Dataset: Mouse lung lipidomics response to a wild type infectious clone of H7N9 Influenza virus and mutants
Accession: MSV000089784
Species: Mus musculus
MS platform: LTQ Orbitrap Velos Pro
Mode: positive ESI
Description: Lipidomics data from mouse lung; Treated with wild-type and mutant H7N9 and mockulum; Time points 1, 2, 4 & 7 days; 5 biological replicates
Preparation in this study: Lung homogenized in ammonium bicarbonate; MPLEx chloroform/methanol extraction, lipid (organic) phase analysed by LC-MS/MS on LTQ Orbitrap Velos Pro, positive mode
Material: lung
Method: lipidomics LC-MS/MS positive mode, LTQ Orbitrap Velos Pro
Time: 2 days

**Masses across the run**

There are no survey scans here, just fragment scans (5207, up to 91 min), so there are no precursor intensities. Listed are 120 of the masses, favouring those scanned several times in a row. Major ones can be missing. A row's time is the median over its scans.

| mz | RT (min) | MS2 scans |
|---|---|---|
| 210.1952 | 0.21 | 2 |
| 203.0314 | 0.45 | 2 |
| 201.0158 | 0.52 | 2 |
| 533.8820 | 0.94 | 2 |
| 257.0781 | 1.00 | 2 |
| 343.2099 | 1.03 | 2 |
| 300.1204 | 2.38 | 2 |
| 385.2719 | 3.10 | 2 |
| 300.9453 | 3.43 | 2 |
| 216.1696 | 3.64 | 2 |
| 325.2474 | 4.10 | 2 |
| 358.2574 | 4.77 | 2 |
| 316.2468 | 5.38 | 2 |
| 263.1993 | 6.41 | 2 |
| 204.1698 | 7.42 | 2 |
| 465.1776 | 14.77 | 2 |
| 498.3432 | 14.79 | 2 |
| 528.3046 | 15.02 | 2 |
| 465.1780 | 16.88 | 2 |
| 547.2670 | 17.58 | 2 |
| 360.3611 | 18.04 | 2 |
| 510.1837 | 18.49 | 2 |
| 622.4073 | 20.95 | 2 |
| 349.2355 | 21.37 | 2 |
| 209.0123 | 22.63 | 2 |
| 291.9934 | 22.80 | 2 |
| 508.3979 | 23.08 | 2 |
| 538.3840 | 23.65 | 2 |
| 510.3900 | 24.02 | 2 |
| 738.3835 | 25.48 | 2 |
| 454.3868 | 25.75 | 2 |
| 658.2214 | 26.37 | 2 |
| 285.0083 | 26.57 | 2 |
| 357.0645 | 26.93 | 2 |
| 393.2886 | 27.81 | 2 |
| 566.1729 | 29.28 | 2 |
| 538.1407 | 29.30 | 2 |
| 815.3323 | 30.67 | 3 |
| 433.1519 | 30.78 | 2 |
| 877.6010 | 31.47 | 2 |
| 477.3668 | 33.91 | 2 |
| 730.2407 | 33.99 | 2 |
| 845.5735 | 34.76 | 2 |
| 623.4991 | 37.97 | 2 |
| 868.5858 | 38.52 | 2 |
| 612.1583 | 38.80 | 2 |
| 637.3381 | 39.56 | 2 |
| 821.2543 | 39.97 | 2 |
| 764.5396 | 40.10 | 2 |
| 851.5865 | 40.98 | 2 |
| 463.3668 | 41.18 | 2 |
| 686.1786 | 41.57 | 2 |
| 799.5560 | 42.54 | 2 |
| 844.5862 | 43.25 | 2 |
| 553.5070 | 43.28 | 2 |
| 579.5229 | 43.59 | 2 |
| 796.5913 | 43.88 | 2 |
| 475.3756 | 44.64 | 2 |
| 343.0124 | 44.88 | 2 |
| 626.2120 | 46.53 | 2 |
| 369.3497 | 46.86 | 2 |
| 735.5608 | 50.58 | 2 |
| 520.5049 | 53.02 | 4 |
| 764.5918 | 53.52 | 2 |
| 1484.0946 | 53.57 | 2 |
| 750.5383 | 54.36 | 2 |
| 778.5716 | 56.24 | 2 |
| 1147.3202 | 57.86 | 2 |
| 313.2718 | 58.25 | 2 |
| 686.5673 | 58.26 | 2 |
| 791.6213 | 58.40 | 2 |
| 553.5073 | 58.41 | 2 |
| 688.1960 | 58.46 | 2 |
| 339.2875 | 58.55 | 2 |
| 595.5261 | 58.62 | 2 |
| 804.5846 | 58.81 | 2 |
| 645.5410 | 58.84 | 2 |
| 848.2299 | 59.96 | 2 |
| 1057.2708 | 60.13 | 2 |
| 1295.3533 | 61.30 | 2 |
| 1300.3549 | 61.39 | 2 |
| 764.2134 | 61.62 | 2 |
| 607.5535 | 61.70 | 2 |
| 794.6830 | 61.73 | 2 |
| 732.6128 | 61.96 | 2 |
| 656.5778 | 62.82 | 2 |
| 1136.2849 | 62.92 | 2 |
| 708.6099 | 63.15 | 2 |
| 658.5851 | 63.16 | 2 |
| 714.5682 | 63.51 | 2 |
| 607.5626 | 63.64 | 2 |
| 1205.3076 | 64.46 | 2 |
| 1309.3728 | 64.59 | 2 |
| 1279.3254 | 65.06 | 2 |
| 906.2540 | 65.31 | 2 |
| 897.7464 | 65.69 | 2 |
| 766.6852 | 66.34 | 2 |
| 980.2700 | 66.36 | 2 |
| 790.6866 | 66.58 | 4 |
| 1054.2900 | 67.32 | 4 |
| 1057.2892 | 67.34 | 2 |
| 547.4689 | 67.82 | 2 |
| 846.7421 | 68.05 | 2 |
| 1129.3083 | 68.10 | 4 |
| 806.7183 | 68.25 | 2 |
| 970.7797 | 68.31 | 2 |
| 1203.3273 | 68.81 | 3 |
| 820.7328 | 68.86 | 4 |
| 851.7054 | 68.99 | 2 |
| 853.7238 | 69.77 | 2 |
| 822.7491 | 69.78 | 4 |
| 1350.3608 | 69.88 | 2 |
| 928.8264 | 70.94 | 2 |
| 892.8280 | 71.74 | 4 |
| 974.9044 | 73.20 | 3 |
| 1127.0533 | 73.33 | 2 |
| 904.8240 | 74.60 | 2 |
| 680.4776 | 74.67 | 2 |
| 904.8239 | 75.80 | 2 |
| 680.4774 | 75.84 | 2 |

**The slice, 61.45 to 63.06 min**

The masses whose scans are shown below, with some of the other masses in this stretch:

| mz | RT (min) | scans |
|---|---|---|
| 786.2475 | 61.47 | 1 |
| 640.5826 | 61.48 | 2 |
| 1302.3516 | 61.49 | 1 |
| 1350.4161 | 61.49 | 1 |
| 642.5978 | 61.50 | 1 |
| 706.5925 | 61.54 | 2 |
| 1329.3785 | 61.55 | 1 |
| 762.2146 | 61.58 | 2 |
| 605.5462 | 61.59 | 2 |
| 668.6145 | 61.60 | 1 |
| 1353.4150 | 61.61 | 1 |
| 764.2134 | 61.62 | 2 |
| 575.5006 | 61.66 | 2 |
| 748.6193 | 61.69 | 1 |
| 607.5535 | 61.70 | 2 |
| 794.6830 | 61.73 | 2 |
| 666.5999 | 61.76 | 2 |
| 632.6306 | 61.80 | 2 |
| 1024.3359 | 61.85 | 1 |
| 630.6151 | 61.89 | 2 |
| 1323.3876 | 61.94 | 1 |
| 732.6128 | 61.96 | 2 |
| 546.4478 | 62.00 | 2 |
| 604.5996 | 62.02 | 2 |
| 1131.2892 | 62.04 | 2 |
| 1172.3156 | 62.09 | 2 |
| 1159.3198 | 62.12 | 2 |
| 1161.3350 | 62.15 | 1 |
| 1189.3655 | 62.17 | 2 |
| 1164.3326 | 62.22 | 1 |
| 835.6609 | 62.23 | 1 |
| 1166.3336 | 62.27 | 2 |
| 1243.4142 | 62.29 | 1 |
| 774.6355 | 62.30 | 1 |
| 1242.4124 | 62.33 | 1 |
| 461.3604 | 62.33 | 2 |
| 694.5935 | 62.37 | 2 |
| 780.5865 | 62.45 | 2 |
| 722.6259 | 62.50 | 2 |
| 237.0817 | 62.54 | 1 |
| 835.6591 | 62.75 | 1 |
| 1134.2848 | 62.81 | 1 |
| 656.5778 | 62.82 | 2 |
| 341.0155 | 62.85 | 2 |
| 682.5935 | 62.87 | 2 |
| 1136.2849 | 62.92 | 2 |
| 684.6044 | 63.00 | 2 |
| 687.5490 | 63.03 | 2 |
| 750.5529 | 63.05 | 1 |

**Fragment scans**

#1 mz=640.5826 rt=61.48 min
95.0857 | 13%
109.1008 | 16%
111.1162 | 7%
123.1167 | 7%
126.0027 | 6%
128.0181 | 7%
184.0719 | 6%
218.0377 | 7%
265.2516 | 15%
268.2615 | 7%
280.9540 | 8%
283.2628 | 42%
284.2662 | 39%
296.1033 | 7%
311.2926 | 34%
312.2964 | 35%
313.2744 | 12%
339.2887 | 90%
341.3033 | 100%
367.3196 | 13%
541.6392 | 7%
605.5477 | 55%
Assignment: Lipid: DG 18:0_18:1 (C39H74O5, [M+NH4]+).
Peak assignments:
m/z 95.0857 C7H11+
m/z 109.1008 C8H13+
m/z 111.1162 C8H15+
m/z 123.1167 C9H15+
m/z 265.2516 C18H33O+
m/z 268.2615 C17H34NO+
m/z 283.2628 C18H35O2+
m/z 311.2926 C20H39O2+
m/z 313.2744 C22H35N+•
m/z 339.2887 C21H39O3+
m/z 341.3033 C21H41O3+
m/z 367.3196 C23H43O3+
m/z 605.5477 C39H73O4+ loss of H2O + NH3

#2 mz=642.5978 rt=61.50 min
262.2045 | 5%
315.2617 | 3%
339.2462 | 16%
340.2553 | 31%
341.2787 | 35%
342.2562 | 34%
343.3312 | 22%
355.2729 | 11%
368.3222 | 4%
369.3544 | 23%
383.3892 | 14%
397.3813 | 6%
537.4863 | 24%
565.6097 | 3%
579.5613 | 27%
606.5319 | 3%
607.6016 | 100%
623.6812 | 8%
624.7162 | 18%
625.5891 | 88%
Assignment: Tentative composition C39H80NO5+. This scan alone may not settle the call. Much of the strong signal is not assigned to this ion.

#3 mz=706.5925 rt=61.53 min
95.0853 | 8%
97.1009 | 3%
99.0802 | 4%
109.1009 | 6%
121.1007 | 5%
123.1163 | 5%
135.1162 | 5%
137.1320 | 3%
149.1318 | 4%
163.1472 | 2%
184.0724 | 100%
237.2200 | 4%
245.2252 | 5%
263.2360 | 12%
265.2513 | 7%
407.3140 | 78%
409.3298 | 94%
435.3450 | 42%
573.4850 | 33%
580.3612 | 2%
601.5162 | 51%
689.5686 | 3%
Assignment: Level 3: TG 40:3 | C43H76O6 | [M+NH4]+. Sum composition; the individual chains are not resolved.
Peak assignments:
m/z 95.0853 C7H11+
m/z 109.1009 C8H13+
m/z 121.1007 C9H13+
m/z 123.1163 C9H15+
m/z 135.1162 C10H15+
m/z 237.2200 C16H29O+
m/z 245.2252 C18H29+
m/z 263.2360 C18H31O+
m/z 265.2513 C18H33O+
m/z 407.3140 C25H43O4+
m/z 409.3298 C25H45O4+
m/z 435.3450 C27H47O4+
m/z 573.4850 C37H65O4+
m/z 601.5162 C39H69O4+

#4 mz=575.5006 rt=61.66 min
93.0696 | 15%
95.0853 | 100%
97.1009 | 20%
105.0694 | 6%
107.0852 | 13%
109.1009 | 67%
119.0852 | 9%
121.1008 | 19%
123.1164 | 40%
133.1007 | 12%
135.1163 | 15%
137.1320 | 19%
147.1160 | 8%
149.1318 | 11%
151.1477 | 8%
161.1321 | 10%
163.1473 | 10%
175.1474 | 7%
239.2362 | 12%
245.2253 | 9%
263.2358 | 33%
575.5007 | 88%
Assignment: Ion formula C37H67O4+; adduct and structure open. (p = 0.99). Class: Glycerolipids.
Peak assignments:
m/z 93.0696 C7H9+
m/z 95.0853 C7H11+
m/z 97.1009 C7H13+
m/z 105.0694 C8H9+
m/z 107.0852 C8H11+
m/z 109.1009 C8H13+
m/z 119.0852 C9H11+
m/z 121.1008 C9H13+
m/z 123.1164 C9H15+
m/z 133.1007 C10H13+
m/z 135.1163 C10H15+
m/z 137.1320 C10H17+
m/z 147.1160 C11H15+
m/z 149.1318 C11H17+
m/z 151.1477 C11H19+
m/z 161.1321 C12H17+
m/z 163.1473 C12H19+
m/z 175.1474 C13H19+
m/z 239.2362 C16H31O+
m/z 245.2253 C18H29+
m/z 263.2358 C18H31O+
m/z 575.5007 precursor

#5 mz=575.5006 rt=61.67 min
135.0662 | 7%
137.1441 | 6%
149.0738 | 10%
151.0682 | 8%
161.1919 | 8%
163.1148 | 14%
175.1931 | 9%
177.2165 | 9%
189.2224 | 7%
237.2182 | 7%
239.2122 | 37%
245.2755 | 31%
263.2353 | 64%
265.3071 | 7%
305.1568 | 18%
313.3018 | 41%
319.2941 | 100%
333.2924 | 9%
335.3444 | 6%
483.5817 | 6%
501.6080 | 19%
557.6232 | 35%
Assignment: Tentative composition C37H67O4+. Much of the strong signal is not assigned to this ion.

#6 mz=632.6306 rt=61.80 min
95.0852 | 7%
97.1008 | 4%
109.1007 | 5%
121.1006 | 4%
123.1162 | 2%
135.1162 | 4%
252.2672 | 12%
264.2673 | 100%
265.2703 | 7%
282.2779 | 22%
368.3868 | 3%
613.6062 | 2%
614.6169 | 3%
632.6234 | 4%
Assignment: Level 3: Cer 18:1;O2/24:0 | C42H83NO3 | [M+H-H2O]+. Double-bond positions are not determined.
Peak assignments:
m/z 95.0852 C7H11+
m/z 97.1008 C7H13+
m/z 109.1007 C8H13+
m/z 121.1006 C9H13+
m/z 135.1162 C10H15+
m/z 252.2672 C17H34N+
m/z 264.2673 C18H34N+
m/z 282.2779 C18H36NO+

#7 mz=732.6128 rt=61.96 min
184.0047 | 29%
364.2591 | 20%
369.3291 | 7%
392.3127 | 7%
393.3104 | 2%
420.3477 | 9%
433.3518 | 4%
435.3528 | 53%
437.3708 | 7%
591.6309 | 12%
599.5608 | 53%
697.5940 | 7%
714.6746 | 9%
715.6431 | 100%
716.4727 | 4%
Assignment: Ion formula C45H82NO6+; adduct and structure open. This scan alone may not settle the call.

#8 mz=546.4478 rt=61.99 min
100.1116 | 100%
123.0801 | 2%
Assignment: Ion formula C34H60NO4+; adduct and structure open. (p = 0.95).
Peak assignments:
m/z 100.1116 C6H14N+

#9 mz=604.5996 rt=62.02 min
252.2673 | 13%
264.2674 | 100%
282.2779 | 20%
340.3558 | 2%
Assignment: Level 3: Cer 18:1;O2/22:0 | C40H79NO3 | [M+H-H2O]+.
Peak assignments:
m/z 252.2673 C17H34N+
m/z 264.2674 C18H34N+
m/z 282.2779 C18H36NO+

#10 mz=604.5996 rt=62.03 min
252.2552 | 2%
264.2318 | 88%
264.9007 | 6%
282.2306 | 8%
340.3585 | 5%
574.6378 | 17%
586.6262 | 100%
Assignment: Ion formula C40H78NO2+; adduct and structure open. This scan alone may not settle the call. Much of the strong signal is not assigned to this ion.

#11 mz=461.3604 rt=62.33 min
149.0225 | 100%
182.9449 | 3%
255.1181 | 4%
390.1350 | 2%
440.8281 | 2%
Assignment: [M+H]+ of C29H48O4; a weak lead is 1-O-decyl 2-O-undecyl benzene-1,2-dicarboxylate, CCCCCCCCCCCOC(=O)c1ccccc1C(=O)OCCCCCCCCCC or something close to it. (p = 0.51). Class: Benzene and substituted derivatives.
Peak assignments:
m/z 149.0225 C8H5O3+
Ranked candidates for C29H48O4 [M+H]+:
1-O-decyl 2-O-undecyl benzene-1,2-dicarboxylate, CCCCCCCCCCCOC(=O)c1ccccc1C(=O)OCCCCCCCCCC, p=0.33
1-O-decyl 2-O-(9-methyldecyl) benzene-1,2-dicarboxylate, CCCCCCCCCCOC(=O)c1ccccc1C(=O)OCCCCCCCCC(C)C, p=0.09
2-O-(8-methylnonyl) 1-O-undecyl benzene-1,2-dicarboxylate, CCCCCCCCCCCOC(=O)c1ccccc1C(=O)OCCCCCCCC(C)C, p=0.06
CCCCCCCCCCCCCCOC(=O)c1ccccc1C(=O)OC(C)CCC(C)C, p=0.04
CC(C)CCCCCCCCCCOC(=O)c1ccccc1C(=O)OCCCCCC(C)C, p=0.03
something else, p=0.45

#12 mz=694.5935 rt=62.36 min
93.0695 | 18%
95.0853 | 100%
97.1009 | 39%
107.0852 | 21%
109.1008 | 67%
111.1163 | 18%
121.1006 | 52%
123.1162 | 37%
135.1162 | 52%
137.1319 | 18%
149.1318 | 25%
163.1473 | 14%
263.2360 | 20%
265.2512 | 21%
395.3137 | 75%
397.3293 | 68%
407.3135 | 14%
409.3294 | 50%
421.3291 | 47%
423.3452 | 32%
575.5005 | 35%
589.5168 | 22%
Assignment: [M+NH4]+ of TG 39:2, C42H76O6 (rule-based lipid annotation). Sum composition; the individual chains are not resolved.
Peak assignments:
m/z 93.0695 C7H9+
m/z 95.0853 C7H11+
m/z 97.1009 C7H13+
m/z 107.0852 C8H11+
m/z 109.1008 C8H13+
m/z 111.1163 C8H15+
m/z 121.1006 C9H13+
m/z 123.1162 C9H15+
m/z 135.1162 C10H15+
m/z 137.1319 C10H17+
m/z 149.1318 C11H17+
m/z 163.1473 C12H19+
m/z 263.2360 C18H31O+
m/z 265.2512 C18H33O+
m/z 395.3137 C24H43O4+
m/z 397.3293 C24H45O4+
m/z 407.3135 C25H43O4+
m/z 409.3294 C25H45O4+
m/z 421.3291 C26H45O4+
m/z 423.3452 C26H47O4+
m/z 575.5005 C37H67O4+
m/z 589.5168 C38H69O4+

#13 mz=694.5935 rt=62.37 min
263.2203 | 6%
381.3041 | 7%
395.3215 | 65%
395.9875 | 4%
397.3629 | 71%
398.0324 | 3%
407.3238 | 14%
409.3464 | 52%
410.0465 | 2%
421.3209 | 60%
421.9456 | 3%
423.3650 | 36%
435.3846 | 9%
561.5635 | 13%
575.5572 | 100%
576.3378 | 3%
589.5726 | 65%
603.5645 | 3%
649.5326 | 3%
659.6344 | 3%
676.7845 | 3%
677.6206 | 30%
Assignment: Ion formula C42H80NO6+; adduct and structure open. This scan alone may not settle the call.

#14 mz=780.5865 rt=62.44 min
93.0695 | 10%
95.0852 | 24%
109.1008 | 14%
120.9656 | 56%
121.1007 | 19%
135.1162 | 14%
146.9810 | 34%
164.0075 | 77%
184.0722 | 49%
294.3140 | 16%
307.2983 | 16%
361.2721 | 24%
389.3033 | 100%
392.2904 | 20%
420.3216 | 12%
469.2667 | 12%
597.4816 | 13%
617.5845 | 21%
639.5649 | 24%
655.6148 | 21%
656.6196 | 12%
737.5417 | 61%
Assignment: Ion formula C45H83NO7P+; adduct and structure open. (p = 0.94). Class: Glycerophospholipids.
Peak assignments:
m/z 93.0695 C7H9+
m/z 95.0852 C7H11+
m/z 109.1008 C8H13+
m/z 121.1007 C9H13+
m/z 135.1162 C10H15+
m/z 184.0722 C5H15NO4P+
m/z 294.3140 C20H40N+
m/z 307.2983 C21H39O+
m/z 361.2721 C23H37O3+
m/z 389.3033 C25H41O3+
m/z 392.2904 C20H43NO4P+
m/z 420.3216 C22H47NO4P+
m/z 469.2667 C25H42O6P+
m/z 597.4816 C32H70O7P+
m/z 617.5845 C41H77O3+
m/z 639.5649 C43H75O3+
m/z 737.5417 C43H78O7P+ loss of C2H5N

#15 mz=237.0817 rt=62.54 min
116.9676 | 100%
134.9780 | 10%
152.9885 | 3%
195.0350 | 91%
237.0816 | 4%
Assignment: Reads as inorganic or metal-containing ion. (p = 0.93)

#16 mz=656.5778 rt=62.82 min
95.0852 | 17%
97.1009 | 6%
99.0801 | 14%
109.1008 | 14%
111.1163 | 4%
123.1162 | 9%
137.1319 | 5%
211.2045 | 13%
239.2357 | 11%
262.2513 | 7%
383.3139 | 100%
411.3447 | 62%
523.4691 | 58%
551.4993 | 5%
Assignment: triacylglycerol; TG 36:0; C39H74O6; [M+NH4]+. Only the total of carbons and double bonds is known.
Peak assignments:
m/z 95.0852 C7H11+
m/z 97.1009 C7H13+
m/z 99.0801 C6H11O+
m/z 109.1008 C8H13+
m/z 111.1163 C8H15+
m/z 123.1162 C9H15+
m/z 137.1319 C10H17+
m/z 211.2045 C14H27O+
m/z 239.2357 C16H31O+
m/z 262.2513 C18H32N+
m/z 383.3139 C23H43O4+
m/z 411.3447 C25H47O4+
m/z 523.4691 C33H63O4+
m/z 551.4993 C35H67O4+

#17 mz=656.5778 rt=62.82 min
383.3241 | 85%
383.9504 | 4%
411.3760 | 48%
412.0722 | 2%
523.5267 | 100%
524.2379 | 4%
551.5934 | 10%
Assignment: Ion formula C39H78NO6+; adduct and structure open. This scan alone may not settle the call.

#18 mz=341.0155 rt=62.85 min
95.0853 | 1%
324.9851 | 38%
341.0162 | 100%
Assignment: Candidate ion formulas, none certain: C14H14ClN2O2S2+ 0.28; C10H13O11S+ 0.24; C18H14BrO2+ 0.12.

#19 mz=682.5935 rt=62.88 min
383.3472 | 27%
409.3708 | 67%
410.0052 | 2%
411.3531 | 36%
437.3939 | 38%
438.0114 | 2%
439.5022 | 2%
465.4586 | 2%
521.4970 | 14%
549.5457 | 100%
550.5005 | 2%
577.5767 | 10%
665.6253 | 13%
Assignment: Ion formula C41H80NO6+; adduct and structure open. This scan alone may not settle the call.

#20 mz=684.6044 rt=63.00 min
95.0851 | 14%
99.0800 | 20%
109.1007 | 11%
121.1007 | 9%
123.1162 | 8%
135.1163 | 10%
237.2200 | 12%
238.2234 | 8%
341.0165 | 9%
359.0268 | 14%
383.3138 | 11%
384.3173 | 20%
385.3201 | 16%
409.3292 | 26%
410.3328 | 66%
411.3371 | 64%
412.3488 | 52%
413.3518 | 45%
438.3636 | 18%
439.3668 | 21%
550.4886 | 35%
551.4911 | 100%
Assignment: Tentative composition C41H82NO6+.

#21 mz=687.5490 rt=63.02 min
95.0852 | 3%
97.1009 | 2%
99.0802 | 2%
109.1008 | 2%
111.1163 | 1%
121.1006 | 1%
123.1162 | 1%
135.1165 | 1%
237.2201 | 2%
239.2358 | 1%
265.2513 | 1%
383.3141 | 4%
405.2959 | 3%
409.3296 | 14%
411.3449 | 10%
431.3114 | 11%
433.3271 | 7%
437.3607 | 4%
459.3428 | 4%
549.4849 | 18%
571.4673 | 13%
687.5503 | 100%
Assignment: Likely formula C41H76O6 ([M+Na]+, ion C41H76NaO6+). (p = 0.96). Class: Glycerolipids.
Peak assignments:
m/z 95.0852 C7H11+
m/z 97.1009 C7H13+
m/z 99.0802 C6H11O+
m/z 109.1008 C8H13+
m/z 111.1163 C8H15+
m/z 121.1006 C9H13+
m/z 123.1162 C9H15+
m/z 135.1165 C10H15+
m/z 237.2201 C16H29O+
m/z 239.2358 C16H31O+
m/z 265.2513 C18H33O+
m/z 383.3141 C23H43O4+
m/z 405.2959 C23H42NaO4+
m/z 409.3296 C25H45O4+
m/z 431.3114 C25H44NaO4+
m/z 459.3428 C27H48NaO4+
m/z 571.4673 C35H64NaO4+
m/z 687.5503 precursor

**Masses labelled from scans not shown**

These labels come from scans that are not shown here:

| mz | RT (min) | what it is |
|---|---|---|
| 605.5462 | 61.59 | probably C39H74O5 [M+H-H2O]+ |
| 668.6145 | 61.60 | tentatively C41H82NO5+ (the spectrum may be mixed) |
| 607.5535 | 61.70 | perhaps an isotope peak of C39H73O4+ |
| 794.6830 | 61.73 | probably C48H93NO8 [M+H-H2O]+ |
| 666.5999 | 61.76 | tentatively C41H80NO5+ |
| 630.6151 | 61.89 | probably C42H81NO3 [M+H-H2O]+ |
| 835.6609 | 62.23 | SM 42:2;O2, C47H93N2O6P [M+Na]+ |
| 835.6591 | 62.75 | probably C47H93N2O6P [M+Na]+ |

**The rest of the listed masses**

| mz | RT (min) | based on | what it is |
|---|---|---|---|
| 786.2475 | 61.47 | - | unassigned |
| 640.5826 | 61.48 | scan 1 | DG 18:0_18:1, C39H74O5 [M+NH4]+ |
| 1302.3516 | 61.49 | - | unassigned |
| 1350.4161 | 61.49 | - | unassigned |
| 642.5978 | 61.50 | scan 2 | tentatively C39H80NO5+ (the spectrum may be mixed) |
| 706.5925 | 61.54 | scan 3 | TG 40:3, C43H76O6 [M+NH4]+ |
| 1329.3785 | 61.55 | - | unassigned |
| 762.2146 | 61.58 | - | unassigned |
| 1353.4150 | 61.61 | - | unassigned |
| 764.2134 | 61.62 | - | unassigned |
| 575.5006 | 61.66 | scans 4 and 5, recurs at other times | C37H67O4+ (perhaps background, or a peak's tail) |
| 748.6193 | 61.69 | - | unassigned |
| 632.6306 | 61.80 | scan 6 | Cer 18:1;O2/24:0, C42H83NO3 [M+H-H2O]+ |
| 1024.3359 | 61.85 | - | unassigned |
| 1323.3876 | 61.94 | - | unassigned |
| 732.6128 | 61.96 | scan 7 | probably C45H82NO6+ |
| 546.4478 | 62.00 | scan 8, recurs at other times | C34H60NO4+ (perhaps background, or a peak's tail) |
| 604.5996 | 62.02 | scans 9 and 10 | Cer 18:1;O2/22:0, C40H79NO3 [M+H-H2O]+ |
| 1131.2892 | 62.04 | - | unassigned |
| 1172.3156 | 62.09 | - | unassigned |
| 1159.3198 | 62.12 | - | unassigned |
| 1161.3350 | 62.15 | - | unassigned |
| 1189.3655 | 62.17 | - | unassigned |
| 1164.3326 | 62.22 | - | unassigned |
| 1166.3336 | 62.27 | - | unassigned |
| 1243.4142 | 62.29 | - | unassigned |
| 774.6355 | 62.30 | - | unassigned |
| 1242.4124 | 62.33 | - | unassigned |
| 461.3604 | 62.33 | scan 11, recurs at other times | tentatively 1-O-decyl 2-O-undecyl benzene-1,2-dicarboxylate or an isomer, C29H48O4 [M+H]+, usually a lab contaminant (perhaps background, or a peak's tail) |
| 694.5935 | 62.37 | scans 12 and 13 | TG 39:2, C42H76O6 [M+NH4]+ |
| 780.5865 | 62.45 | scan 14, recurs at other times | C45H83NO7P+ (perhaps background, or a peak's tail) |
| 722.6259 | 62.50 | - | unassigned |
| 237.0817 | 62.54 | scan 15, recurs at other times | probably an inorganic or metal-containing ion (perhaps background, or a peak's tail) |
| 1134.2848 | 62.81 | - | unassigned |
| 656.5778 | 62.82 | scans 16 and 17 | TG 36:0, C39H74O6 [M+NH4]+ |
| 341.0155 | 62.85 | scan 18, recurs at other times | unassigned (perhaps background, or a peak's tail) |
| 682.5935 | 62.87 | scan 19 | probably C41H80NO6+ |
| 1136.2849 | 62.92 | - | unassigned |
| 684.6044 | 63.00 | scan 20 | tentatively C41H82NO6+ |
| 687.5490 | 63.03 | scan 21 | probably C41H76O6 [M+Na]+ |
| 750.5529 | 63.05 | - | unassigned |